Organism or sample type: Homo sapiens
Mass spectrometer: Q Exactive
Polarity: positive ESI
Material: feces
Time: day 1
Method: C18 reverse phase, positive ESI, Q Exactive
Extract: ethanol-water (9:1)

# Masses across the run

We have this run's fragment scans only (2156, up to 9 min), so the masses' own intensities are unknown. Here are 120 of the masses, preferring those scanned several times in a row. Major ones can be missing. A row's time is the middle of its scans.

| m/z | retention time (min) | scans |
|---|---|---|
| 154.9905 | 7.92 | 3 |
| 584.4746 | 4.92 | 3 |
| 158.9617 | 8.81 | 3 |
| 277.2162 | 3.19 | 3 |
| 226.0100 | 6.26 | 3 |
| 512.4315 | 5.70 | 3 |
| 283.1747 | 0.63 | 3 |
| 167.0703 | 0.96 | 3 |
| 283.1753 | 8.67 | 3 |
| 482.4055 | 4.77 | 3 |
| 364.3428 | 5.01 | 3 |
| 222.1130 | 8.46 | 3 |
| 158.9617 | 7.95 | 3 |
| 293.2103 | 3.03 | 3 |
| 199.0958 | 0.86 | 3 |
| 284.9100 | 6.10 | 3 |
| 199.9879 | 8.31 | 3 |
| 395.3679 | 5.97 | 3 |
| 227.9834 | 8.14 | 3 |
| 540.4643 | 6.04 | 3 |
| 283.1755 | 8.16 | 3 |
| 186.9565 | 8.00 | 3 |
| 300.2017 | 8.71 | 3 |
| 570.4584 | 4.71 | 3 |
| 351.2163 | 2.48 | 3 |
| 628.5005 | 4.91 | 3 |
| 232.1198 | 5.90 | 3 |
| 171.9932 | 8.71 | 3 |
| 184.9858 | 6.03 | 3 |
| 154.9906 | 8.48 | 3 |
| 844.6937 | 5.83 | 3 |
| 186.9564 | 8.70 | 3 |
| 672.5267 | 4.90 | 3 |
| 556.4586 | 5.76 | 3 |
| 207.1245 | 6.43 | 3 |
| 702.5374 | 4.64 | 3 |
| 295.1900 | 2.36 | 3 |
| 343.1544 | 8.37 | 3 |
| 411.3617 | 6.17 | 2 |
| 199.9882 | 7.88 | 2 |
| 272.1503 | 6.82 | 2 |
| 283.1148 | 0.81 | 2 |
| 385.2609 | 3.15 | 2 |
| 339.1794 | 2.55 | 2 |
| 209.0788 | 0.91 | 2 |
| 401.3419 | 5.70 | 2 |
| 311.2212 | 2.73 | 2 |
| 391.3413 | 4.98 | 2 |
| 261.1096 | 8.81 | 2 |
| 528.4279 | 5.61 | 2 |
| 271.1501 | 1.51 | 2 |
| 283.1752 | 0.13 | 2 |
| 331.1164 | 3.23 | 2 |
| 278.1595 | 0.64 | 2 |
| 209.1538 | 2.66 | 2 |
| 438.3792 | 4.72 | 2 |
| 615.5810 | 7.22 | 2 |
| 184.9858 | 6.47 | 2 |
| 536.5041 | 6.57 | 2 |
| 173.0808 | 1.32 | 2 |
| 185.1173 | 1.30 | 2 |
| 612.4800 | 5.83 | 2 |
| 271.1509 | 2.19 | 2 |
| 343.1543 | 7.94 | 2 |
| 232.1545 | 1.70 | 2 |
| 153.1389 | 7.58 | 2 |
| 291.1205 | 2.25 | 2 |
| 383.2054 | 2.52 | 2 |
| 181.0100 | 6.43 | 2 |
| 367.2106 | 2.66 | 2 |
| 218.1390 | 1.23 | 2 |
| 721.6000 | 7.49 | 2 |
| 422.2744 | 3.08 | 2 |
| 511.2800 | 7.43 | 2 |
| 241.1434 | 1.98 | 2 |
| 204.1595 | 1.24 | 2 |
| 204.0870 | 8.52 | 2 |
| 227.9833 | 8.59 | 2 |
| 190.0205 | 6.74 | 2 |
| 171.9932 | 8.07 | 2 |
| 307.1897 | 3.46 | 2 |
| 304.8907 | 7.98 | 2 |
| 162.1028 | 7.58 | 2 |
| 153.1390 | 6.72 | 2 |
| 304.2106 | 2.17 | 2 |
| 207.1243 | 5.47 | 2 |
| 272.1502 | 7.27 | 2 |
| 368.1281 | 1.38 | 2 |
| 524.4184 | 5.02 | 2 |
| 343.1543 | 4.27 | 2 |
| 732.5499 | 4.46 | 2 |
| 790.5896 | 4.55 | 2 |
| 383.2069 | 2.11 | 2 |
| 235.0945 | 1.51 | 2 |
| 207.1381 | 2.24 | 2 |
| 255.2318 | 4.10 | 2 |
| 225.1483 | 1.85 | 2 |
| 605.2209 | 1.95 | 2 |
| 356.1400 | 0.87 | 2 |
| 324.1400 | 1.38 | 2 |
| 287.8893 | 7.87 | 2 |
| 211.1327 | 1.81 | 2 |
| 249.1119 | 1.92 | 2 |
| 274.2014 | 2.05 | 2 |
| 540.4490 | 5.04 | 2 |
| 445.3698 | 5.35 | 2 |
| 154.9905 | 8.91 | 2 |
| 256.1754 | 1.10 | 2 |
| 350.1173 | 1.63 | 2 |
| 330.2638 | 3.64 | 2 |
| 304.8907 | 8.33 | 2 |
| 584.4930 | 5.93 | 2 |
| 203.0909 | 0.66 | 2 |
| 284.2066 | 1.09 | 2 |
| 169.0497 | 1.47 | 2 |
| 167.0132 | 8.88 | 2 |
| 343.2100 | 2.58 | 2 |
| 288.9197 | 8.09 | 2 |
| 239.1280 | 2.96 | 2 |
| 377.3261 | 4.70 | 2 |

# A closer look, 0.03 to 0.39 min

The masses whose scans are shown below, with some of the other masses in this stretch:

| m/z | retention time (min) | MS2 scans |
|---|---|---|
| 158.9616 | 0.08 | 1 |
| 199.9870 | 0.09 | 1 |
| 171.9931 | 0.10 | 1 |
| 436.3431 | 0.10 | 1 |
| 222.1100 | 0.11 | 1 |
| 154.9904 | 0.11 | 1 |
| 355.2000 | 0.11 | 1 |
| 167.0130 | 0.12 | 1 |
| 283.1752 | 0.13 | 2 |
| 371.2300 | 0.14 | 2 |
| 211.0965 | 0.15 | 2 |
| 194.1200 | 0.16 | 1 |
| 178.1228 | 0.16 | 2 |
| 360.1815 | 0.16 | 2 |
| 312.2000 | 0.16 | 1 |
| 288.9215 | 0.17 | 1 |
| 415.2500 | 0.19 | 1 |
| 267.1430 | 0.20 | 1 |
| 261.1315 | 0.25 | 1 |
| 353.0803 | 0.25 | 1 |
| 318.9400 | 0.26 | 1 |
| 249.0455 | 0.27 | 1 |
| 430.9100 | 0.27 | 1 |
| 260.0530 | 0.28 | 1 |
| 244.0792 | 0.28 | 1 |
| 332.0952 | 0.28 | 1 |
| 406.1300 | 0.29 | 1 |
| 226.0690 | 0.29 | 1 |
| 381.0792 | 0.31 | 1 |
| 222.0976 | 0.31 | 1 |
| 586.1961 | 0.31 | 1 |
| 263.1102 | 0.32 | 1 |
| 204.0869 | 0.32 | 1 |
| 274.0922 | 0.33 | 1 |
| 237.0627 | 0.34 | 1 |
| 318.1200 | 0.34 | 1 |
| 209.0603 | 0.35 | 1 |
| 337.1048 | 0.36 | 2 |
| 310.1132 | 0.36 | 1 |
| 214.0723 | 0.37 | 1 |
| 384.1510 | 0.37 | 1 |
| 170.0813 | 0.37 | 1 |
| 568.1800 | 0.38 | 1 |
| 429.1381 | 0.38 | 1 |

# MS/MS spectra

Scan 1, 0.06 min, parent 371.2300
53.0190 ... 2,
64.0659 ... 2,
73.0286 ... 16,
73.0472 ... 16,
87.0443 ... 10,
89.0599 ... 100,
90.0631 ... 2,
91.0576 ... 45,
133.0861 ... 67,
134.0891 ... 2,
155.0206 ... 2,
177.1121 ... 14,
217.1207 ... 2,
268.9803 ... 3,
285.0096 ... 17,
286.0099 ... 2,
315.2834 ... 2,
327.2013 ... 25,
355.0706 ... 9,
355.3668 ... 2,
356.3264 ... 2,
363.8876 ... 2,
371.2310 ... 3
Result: [M+H]+ of C16H34O9; best candidate, uncertain: Octaethylene glycol, OCCOCCOCCOCCOCCOCCOCCOCCO. Class: Organooxygen compounds.
Peak assignments: m/z 371.2310 C16H35O9+ precursor | m/z 327.2013 C14H31O8+ loss of C2H4O | m/z 177.1121 C8H17O4+ | m/z 133.0861 C6H13O3+ | m/z 89.0599 C4H9O2+ | m/z 87.0443 C4H7O2+ | m/z 73.0286 C3H5O2+
Structure candidates for C16H34O9 [M+H]+, most likely first: Octaethylene glycol, OCCOCCOCCOCCOCCOCCOCCOCCO 51% | something else 49%

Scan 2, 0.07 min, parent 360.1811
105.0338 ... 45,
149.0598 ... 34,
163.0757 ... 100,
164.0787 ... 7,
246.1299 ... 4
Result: [M+NH4]+ of C20H22O5; best candidate, uncertain: Di(propylene glycol) dibenzoate, CC(COCC(C)OC(=O)c1ccccc1)OC(=O)c1ccccc1. Class: Benzene and substituted derivatives.
Peak assignments: m/z 163.0757 C10H11O2+ | m/z 149.0598 C9H9O2+ | m/z 105.0338 C7H5O+
Structure candidates for C20H22O5 [M+NH4]+, most likely first: Di(propylene glycol) dibenzoate, CC(COCC(C)OC(=O)c1ccccc1)OC(=O)c1ccccc1 62% | 2-(2-benzoyloxypropoxy)propyl benzoate, CC(COC(=O)c1ccccc1)OCC(C)OC(=O)c1ccccc1 14% | 2-(1-benzoyloxypropan-2-yloxy)propyl benzoate, CC(COC(=O)c1ccccc1)OC(C)COC(=O)c1ccccc1 6% | 3-(3-benzoyloxypropoxy)propyl benzoate, O=C(OCCCOCCCOC(=O)c1ccccc1)c1ccccc1 4% | something else 14%

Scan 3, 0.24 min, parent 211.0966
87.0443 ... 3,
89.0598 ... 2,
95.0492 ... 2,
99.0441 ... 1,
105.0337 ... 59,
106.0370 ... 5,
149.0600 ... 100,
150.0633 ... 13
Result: [M+H]+ of C11H14O4; a weak lead is 2-(2-Hydroxyethoxy)ethyl benzoate, O=C(OCCOCCO)c1ccccc1 or something close to it.
Peak assignments: m/z 149.0600 C9H9O2+ loss of C2H6O2 | m/z 105.0337 C7H5O+
Structure candidates for C11H14O4 [M+H]+, most likely first: 2-(2-Hydroxyethoxy)ethyl benzoate, O=C(OCCOCCO)c1ccccc1 44% | something else 56%

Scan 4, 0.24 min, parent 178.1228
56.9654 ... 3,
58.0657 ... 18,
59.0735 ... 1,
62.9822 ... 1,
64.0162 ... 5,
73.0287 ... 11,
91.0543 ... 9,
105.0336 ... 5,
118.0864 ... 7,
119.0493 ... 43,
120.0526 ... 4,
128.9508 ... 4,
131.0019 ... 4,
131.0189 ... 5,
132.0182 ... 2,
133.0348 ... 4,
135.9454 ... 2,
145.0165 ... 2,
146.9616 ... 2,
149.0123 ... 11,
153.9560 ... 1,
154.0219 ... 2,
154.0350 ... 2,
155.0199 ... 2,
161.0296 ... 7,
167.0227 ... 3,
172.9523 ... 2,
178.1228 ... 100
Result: [M]+ of C11H16NO; a weak lead is trimethyl(phenacyl)azanium, C[N+](C)(C)CC(=O)c1ccccc1 or something close to it.
Peak assignments: m/z 178.1228 C11H16NO+ precursor | m/z 119.0493 C8H7O+ loss of C3H9N | m/z 105.0336 C7H5O+ loss of C4H11N | m/z 91.0543 C7H7+ loss of C4H9NO | m/z 58.0657 C3H8N+
Structure candidates for C11H16NO [M]+, most likely first: trimethyl(phenacyl)azanium, C[N+](C)(C)CC(=O)c1ccccc1 50% | something else 50%

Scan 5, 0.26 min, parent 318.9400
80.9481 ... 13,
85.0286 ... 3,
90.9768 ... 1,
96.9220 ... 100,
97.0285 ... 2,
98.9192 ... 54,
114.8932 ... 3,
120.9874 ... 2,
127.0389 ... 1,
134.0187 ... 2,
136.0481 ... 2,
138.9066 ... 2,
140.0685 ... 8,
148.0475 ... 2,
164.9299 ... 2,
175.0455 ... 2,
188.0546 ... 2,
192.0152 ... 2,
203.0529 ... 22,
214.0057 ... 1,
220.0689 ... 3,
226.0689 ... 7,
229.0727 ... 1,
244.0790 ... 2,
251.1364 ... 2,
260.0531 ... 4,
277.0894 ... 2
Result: Reads as inorganic or metal-containing ion. A better scan would help confirm this.

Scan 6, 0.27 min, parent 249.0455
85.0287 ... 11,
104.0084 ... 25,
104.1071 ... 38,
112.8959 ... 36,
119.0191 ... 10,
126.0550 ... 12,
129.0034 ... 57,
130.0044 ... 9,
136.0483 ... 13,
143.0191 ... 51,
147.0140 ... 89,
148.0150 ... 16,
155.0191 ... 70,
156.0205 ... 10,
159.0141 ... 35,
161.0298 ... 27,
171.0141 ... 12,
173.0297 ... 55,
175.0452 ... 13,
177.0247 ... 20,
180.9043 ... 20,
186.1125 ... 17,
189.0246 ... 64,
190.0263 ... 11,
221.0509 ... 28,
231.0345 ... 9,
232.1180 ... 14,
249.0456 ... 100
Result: Mass differences fit H2O to 231.0345, CO to 221.0509, C2H4O2 to 189.0246, C2H2O3 to 175.0452.

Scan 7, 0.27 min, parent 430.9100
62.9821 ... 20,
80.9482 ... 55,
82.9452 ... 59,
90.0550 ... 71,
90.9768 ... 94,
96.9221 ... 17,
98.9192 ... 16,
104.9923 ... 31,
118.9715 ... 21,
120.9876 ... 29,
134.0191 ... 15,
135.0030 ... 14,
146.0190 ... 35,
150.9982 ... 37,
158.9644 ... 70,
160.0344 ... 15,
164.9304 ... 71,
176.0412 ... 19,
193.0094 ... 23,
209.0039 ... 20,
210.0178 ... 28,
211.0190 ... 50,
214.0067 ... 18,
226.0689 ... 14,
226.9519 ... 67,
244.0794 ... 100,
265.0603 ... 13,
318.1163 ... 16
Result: Reads as salt cluster ion. A better scan would help confirm this.

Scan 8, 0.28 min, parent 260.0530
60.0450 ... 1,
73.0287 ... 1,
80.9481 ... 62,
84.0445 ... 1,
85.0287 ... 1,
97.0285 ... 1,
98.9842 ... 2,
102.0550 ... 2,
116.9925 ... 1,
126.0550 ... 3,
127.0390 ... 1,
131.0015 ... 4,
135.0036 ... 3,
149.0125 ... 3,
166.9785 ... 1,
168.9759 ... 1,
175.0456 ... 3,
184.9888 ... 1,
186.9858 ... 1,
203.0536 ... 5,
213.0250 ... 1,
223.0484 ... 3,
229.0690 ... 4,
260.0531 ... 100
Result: Tentative composition C6H15NO8P+. A better scan would help confirm this.

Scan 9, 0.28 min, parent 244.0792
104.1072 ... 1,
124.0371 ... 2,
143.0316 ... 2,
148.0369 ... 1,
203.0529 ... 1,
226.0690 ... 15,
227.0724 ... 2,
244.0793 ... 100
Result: Ion C8H15NNaO6+, likely [M+Na]+ of C8H15NO6; structure open.
Peak assignments: m/z 244.0793 C8H15NNaO6+ precursor | m/z 226.0690 C8H13NNaO5+ loss of H2O | m/z 203.0529 C6H12NaO6+ loss of C2H3N | m/z 143.0316 C4H8NaO4+ | m/z 124.0371 C4H7NNaO2+ | m/z 104.1072 C5H14NO+
Structure candidates for C8H15NO6 [M+Na]+, most likely first: N-Acetyl-D-Mannosamine, CC(=O)NC(C=O)C(O)C(O)C(O)CO 20% | N#CCC(O)C(O)C(O)C(O)C(O)CO (in silico) 9% | N-acetylglucosamine, CC(=O)NC1C(O)OC(CO)C(O)C1O 7% | something else 64%

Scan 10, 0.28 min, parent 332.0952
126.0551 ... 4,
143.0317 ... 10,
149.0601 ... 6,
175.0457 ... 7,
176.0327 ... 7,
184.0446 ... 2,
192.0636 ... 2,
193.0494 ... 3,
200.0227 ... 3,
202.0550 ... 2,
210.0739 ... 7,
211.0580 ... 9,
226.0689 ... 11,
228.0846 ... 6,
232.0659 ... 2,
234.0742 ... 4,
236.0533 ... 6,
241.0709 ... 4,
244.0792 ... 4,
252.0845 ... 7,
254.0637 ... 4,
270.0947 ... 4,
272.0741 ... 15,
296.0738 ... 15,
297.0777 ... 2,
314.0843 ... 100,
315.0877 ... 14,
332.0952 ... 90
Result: [M+Na]+, C11H19NO9, CC(O)=NC1C(O)CC(O)(C(=O)O)OC1C(O)C(O)CO, N-acetylneuraminate [level 2].
Peak assignments: m/z 332.0952 C11H19NNaO9+ precursor | m/z 314.0843 C11H17NNaO8+ loss of H2O | m/z 272.0741 C9H15NNaO7+ loss of C2H4O2 | m/z 270.0947 C10H17NNaO6+ loss of CH2O3 | m/z 254.0637 C9H13NNaO6+ loss of C2H6O3 | m/z 252.0845 C10H15NNaO5+ loss of CH4O4 | m/z 244.0792 C8H15NNaO6+ loss of C3H4O3 | m/z 228.0846 C8H15NNaO5+ | m/z 226.0689 C8H13NNaO5+ | m/z 211.0580 C8H12NaO5+ | m/z 210.0739 C8H13NNaO4+ | m/z 192.0636 C8H11NNaO3+ | m/z 143.0317 C4H8NaO4+

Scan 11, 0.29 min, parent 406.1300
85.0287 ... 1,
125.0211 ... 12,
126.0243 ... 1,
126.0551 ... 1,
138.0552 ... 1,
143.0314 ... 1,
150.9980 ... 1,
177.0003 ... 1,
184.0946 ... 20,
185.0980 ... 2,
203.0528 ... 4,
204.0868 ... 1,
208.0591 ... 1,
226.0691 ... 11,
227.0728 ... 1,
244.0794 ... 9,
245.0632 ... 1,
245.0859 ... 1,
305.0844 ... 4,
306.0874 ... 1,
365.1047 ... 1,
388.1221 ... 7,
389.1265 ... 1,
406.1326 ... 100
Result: [M+Na]+ of C14H25NO11; a weak lead is Gal.beta.1-4GlcNAc, CC(=O)NC1C(O)OC(CO)C(OC2OC(CO)C(O)C(O)C2O)C1O or something close to it. Class: Organooxygen compounds.
Peak assignments: m/z 406.1326 C14H25NNaO11+ precursor | m/z 388.1221 C14H23NNaO10+ loss of H2O | m/z 365.1047 C12H22NaO11+ loss of C2H3N | m/z 305.0844 C10H18NaO9+ | m/z 244.0794 C8H15NNaO6+ | m/z 226.0691 C8H13NNaO5+ | m/z 203.0528 C6H12NaO6+ | m/z 184.0946 C7H15NNaO3+ | m/z 126.0551 C6H8NO2+ | m/z 125.0211 C4H6NaO3+
Structure candidates for C14H25NO11 [M+Na]+, most likely first: Gal.beta.1-4GlcNAc, CC(=O)NC1C(O)OC(CO)C(OC2OC(CO)C(O)C(O)C2O)C1O 17% | beta-Galp-(1->6)-GlcNAcp, CC(=O)NC1C(O)OC(COC2OC(CO)C(O)C(O)C2O)C(O)C1O 6% | CC(=O)NC1C(O)OC(COC2OC(C(O)CO)C(O)C2O)C(O)C1O 4% | Glycan Lacto-N-biose, CC(=O)NC1C(O)OC(CO)C(O)C1OC1OC(CO)C(O)C(O)C1O 4% | beta-Galf-(1->4)-GlcpNAc, CC(=O)NC1C(O)OC(CO)C(OC2OC(C(O)CO)C(O)C2O)C1O 3% | something else 66%

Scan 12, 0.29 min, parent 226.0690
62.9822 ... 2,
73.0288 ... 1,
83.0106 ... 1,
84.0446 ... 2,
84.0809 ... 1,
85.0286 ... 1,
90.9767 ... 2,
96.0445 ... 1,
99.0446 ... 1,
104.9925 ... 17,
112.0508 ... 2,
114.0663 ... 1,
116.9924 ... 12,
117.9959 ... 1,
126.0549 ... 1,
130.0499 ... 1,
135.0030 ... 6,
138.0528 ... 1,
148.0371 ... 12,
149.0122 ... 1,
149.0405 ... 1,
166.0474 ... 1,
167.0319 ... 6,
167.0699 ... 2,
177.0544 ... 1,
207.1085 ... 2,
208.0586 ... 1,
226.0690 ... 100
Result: Tentative composition C8H13NNaO5+. A better scan would help confirm this.

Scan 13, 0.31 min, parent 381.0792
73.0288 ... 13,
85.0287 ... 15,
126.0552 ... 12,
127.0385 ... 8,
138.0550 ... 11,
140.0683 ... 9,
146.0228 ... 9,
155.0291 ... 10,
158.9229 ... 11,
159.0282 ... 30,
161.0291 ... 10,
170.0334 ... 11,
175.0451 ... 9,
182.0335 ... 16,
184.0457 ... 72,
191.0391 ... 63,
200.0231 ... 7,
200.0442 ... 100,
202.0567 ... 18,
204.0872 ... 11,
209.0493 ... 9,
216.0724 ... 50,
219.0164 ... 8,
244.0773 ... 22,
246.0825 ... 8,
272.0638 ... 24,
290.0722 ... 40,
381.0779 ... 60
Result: Tentative composition C12H22KO11+. A better scan would help confirm this.

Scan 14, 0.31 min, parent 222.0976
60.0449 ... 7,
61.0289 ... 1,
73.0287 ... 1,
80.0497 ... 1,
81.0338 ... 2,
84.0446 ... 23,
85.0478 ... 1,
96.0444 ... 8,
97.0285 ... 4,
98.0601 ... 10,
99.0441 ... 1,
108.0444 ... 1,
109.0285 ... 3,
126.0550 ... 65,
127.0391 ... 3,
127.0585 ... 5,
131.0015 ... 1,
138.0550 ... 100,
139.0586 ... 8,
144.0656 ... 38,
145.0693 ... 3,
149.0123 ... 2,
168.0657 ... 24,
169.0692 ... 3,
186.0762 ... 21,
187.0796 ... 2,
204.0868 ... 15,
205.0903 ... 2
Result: Comes out with scan 9, and together they fit one molecule, C8H15NO6, as [M+Na]+ there and [M+H]+ here. Putatively N-acetylglucosamine (C8H15NO6, [M+H]+): CC(=O)NC1C(O)OC(CO)C(O)C1O Ambiguous: N-Acetyl-D-Mannosamine (CC(O)=NC(C=O)C(O)C(O)C(O)CO) fits too. Class: Organic oxygen compounds / Organooxygen compounds.
Peak assignments: m/z 204.0868 C8H14NO5+ loss of H2O | m/z 186.0762 C8H12NO4+ loss of 2 H2O | m/z 168.0657 C8H10NO3+ loss of 3 H2O | m/z 144.0656 C6H10NO3+ loss of C2H6O3 | m/z 138.0550 C7H8NO2+ | m/z 127.0391 C6H7O3+ | m/z 126.0550 C6H8NO2+ | m/z 109.0285 C6H5O2+ | m/z 98.0601 C5H8NO+ | m/z 97.0285 C5H5O2+ | m/z 96.0444 C5H6NO+ | m/z 84.0446 C4H6NO+ | m/z 81.0338 C5H5O+ | m/z 60.0449 C2H6NO+

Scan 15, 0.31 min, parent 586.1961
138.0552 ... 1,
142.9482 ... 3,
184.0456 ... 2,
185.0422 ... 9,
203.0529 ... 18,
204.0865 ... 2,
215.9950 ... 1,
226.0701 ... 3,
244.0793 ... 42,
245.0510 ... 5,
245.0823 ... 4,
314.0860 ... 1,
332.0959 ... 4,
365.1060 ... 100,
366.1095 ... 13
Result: Tentative composition C20H37NNaO17+.
Peak assignments: m/z 365.1060 C12H22NaO11+ | m/z 245.0510 C6H13O10+ | m/z 244.0793 C8H15NNaO6+ | m/z 203.0529 C6H12NaO6+ | m/z 185.0422 C6H10NaO5+

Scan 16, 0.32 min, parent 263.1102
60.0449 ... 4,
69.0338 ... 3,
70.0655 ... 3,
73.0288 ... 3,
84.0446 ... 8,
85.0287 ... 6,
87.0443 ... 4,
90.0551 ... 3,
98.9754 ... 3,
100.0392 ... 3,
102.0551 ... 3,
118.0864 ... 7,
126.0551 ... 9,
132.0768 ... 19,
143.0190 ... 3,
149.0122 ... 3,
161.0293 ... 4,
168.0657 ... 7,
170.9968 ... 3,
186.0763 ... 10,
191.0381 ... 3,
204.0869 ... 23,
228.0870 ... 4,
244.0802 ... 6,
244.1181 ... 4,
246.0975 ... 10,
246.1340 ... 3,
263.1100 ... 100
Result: Small ions: 118.0864 C5H12NO2+, 102.0551 C4H8NO2+, 100.0392 C4H6NO2+, 90.0551 C3H8NO2+, 87.0443 C4H7O2+, 85.0287 C4H5O2+, 84.0446 C4H6NO+, 73.0288 C3H5O2+, 70.0655 C4H8N+, 69.0338 C4H5O+, 60.0449 C2H6NO+.

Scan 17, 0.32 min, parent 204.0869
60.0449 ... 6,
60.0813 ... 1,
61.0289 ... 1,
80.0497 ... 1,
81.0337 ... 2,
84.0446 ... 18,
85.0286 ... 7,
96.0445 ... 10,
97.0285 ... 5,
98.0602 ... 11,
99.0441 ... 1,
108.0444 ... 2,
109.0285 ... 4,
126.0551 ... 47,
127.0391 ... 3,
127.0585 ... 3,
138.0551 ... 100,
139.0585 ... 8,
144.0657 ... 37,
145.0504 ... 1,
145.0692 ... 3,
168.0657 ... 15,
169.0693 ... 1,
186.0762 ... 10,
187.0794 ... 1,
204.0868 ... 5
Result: Comes out with scan 14, and the two masses fit one molecule, C8H15NO6, as [M+H]+ there and [M+H-H2O]+ here. So this ion is probably C8H14NO5+.
Peak assignments: m/z 204.0868 C8H14NO5+ precursor | m/z 186.0762 C8H12NO4+ loss of H2O | m/z 168.0657 C8H10NO3+ loss of 2 H2O | m/z 144.0657 C6H10NO3+ loss of C2H4O2 | m/z 138.0551 C7H8NO2+ | m/z 126.0551 C6H8NO2+ loss of C2H6O3 | m/z 98.0602 C5H8NO+ | m/z 97.0285 C5H5O2+ | m/z 96.0445 C5H6NO+ | m/z 85.0286 C4H5O2+ | m/z 84.0446 C4H6NO+ | m/z 60.0449 C2H6NO+

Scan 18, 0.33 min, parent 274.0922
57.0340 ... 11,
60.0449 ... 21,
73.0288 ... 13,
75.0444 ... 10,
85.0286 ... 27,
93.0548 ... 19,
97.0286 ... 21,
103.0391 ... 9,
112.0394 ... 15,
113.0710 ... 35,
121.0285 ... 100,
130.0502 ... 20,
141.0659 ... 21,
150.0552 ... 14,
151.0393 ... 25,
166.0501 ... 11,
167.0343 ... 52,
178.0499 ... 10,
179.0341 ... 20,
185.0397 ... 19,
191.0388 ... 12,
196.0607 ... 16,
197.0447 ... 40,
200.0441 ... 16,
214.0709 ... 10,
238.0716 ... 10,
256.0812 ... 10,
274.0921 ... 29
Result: Composition C11H16NO7+; not identified further.
Peak assignments: m/z 274.0921 C11H16NO7+ precursor | m/z 256.0812 C11H14NO6+ loss of H2O | m/z 238.0716 C11H12NO5+ loss of 2 H2O | m/z 214.0709 C9H12NO5+ loss of C2H4O2 | m/z 197.0447 C9H9O5+ loss of C2H7NO2 | m/z 196.0607 C9H10NO4+ loss of C2H6O3 | m/z 179.0341 C9H7O4+ | m/z 178.0499 C9H8NO3+ | m/z 167.0343 C8H7O4+ | m/z 166.0501 C8H8NO3+ | m/z 151.0393 C8H7O3+ | m/z 150.0552 C8H8NO2+ | m/z 130.0502 C5H8NO3+ | m/z 121.0285 C7H5O2+ | m/z 112.0394 C5H6NO2+ | m/z 103.0391 C4H7O3+ | m/z 97.0286 C5H5O2+ | m/z 93.0548 C3H9O3+ | m/z 85.0286 C4H5O2+ | m/z 75.0444 C3H7O2+ | m/z 73.0288 C3H5O2+ | m/z 60.0449 C2H6NO+ | m/z 57.0340 C3H5O+

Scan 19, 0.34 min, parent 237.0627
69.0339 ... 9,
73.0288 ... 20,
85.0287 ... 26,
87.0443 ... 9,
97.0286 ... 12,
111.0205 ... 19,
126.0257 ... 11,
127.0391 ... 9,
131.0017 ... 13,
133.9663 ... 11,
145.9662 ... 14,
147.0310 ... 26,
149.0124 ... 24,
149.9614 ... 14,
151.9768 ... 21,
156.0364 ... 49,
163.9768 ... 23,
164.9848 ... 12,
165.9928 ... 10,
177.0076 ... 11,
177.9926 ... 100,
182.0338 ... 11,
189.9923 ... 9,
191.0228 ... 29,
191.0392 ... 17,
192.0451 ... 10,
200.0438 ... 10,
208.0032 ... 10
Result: Small ions: 87.0443 C4H7O2+, 85.0287 C4H5O2+, 73.0288 C3H5O2+, 69.0339 C4H5O+.

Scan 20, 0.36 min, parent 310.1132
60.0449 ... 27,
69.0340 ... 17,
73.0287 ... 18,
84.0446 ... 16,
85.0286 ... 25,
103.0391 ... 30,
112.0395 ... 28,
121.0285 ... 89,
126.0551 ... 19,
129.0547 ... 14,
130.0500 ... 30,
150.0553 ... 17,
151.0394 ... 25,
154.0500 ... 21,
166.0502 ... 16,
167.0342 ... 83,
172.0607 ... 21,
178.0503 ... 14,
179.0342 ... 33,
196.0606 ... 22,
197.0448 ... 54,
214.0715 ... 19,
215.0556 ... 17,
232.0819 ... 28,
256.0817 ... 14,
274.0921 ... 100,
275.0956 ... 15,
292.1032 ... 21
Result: Elutes with scan 10, and together they fit one molecule, C11H19NO9, as [M+Na]+ there and [M+H]+ here. N-acetylneuraminate, C11H19NO9, [M+H]+, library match (level 2). SMILES CC(O)=NC1C(O)CC(O)(C(=O)O)OC1C(O)C(O)CO Ambiguous: Aceneuramic acid (CC(=O)NC(C(O)CC(=O)C(=O)O)C(O)C(O)C(O)CO) fits too.
Peak assignments: m/z 292.1032 C11H18NO8+ loss of H2O | m/z 274.0921 C11H16NO7+ loss of 2 H2O | m/z 256.0817 C11H14NO6+ loss of 3 H2O | m/z 232.0819 C9H14NO6+ loss of C2H6O3 | m/z 215.0556 C9H11O6+ | m/z 214.0715 C9H12NO5+ | m/z 197.0448 C9H9O5+ | m/z 196.0606 C9H10NO4+ | m/z 179.0342 C9H7O4+ | m/z 178.0503 C9H8NO3+ | m/z 172.0607 C7H10NO4+ | m/z 167.0342 C8H7O4+ | m/z 166.0502 C8H8NO3+ | m/z 154.0500 C7H8NO3+ | m/z 151.0394 C8H7O3+ | m/z 150.0553 C8H8NO2+ | m/z 130.0500 C5H8NO3+ | m/z 126.0551 C6H8NO2+ | m/z 121.0285 C7H5O2+ | m/z 112.0395 C5H6NO2+ | m/z 103.0391 C4H7O3+ | m/z 85.0286 C4H5O2+ | m/z 84.0446 C4H6NO+ | m/z 60.0449 C2H6NO+

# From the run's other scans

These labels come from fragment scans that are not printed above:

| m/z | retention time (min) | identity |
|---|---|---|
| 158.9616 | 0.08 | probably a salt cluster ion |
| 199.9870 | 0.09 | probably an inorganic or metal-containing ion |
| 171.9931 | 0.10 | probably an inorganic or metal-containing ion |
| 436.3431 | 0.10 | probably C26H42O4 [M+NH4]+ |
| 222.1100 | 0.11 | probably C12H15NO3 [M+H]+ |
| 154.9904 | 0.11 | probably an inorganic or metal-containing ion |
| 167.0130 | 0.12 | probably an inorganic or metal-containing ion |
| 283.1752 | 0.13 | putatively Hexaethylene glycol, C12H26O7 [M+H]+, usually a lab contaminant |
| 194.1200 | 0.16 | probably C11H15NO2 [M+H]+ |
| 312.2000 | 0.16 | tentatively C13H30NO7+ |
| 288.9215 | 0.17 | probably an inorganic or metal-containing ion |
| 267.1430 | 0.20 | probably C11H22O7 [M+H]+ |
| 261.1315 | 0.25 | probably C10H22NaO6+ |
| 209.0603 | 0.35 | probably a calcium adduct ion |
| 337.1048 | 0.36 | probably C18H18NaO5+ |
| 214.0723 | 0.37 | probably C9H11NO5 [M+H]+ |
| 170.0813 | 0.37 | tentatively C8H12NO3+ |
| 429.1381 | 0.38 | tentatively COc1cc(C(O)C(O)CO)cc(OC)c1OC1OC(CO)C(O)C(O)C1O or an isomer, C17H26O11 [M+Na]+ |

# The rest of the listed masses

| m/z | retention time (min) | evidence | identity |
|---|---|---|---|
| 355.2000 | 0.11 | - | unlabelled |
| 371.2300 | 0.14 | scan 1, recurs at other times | tentatively Octaethylene glycol, C16H34O9 [M+H]+, usually a lab contaminant (perhaps background, or a peak's tail) |
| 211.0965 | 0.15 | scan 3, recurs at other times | tentatively 2-(2-Hydroxyethoxy)ethyl benzoate or an isomer, C11H14O4 [M+H]+, usually a lab contaminant (perhaps background, or a peak's tail) |
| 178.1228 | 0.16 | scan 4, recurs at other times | tentatively trimethyl(phenacyl)azanium or an isomer, C11H16NO [M]+ (perhaps background, or a peak's tail) |
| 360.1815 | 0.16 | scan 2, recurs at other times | tentatively Di(propylene glycol) dibenzoate, C20H22O5 [M+NH4]+, usually a lab contaminant (perhaps background, or a peak's tail) |
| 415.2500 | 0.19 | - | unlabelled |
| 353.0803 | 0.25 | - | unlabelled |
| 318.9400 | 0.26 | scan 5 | probably an inorganic or metal-containing ion |
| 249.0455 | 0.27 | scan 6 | unlabelled |
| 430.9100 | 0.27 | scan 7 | probably a salt cluster ion |
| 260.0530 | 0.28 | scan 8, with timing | tentatively C6H15NO8P+, though it may just be [M+K]+ of the molecule that gives 222.0976 (putatively N-acetylglucosamine or an isomer) |
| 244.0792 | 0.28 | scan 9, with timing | probably [M+Na]+ of the molecule that gives 222.0976 (putatively N-acetylglucosamine or an isomer) |
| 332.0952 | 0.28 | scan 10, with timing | probably [M+Na]+ of the molecule that gives 310.1132 (putatively N-acetylneuraminate or an isomer) |
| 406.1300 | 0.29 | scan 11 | tentatively Gal.beta.1-4GlcNAc or an isomer, C14H25NO11 [M+Na]+ |
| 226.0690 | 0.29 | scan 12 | tentatively C8H13NNaO5+ |
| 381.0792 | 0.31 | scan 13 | tentatively C12H22KO11+ |
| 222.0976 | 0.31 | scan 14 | putatively N-acetylglucosamine or an isomer, C8H15NO6 [M+H]+ |
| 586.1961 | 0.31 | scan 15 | tentatively C20H37NNaO17+ |
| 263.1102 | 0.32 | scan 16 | unlabelled |
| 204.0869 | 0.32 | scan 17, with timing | probably [M+H-H2O]+ of the molecule that gives 222.0976 (putatively N-acetylglucosamine or an isomer) |
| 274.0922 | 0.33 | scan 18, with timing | probably [M+H-2H2O]+ of the molecule that gives 310.1132 (putatively N-acetylneuraminate or an isomer) |
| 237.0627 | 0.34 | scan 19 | unlabelled |
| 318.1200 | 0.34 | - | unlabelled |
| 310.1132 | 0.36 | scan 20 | putatively N-acetylneuraminate or an isomer, C11H19NO9 [M+H]+ |
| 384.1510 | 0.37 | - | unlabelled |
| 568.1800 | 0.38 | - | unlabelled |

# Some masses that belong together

- At 0.31 min, 3 masses probably come from one molecule, putatively N-acetylglucosamine or an isomer (C8H15NO6): 222.0976 [M+H]+, 244.0792 [M+Na]+ and 204.0869 [M+H-H2O]+.
- At 0.36 min, 3 masses probably come from one molecule, putatively N-acetylneuraminate or an isomer (C11H19NO9): 310.1132 [M+H]+, 332.0952 [M+Na]+ and 274.0922 [M+H-2H2O]+.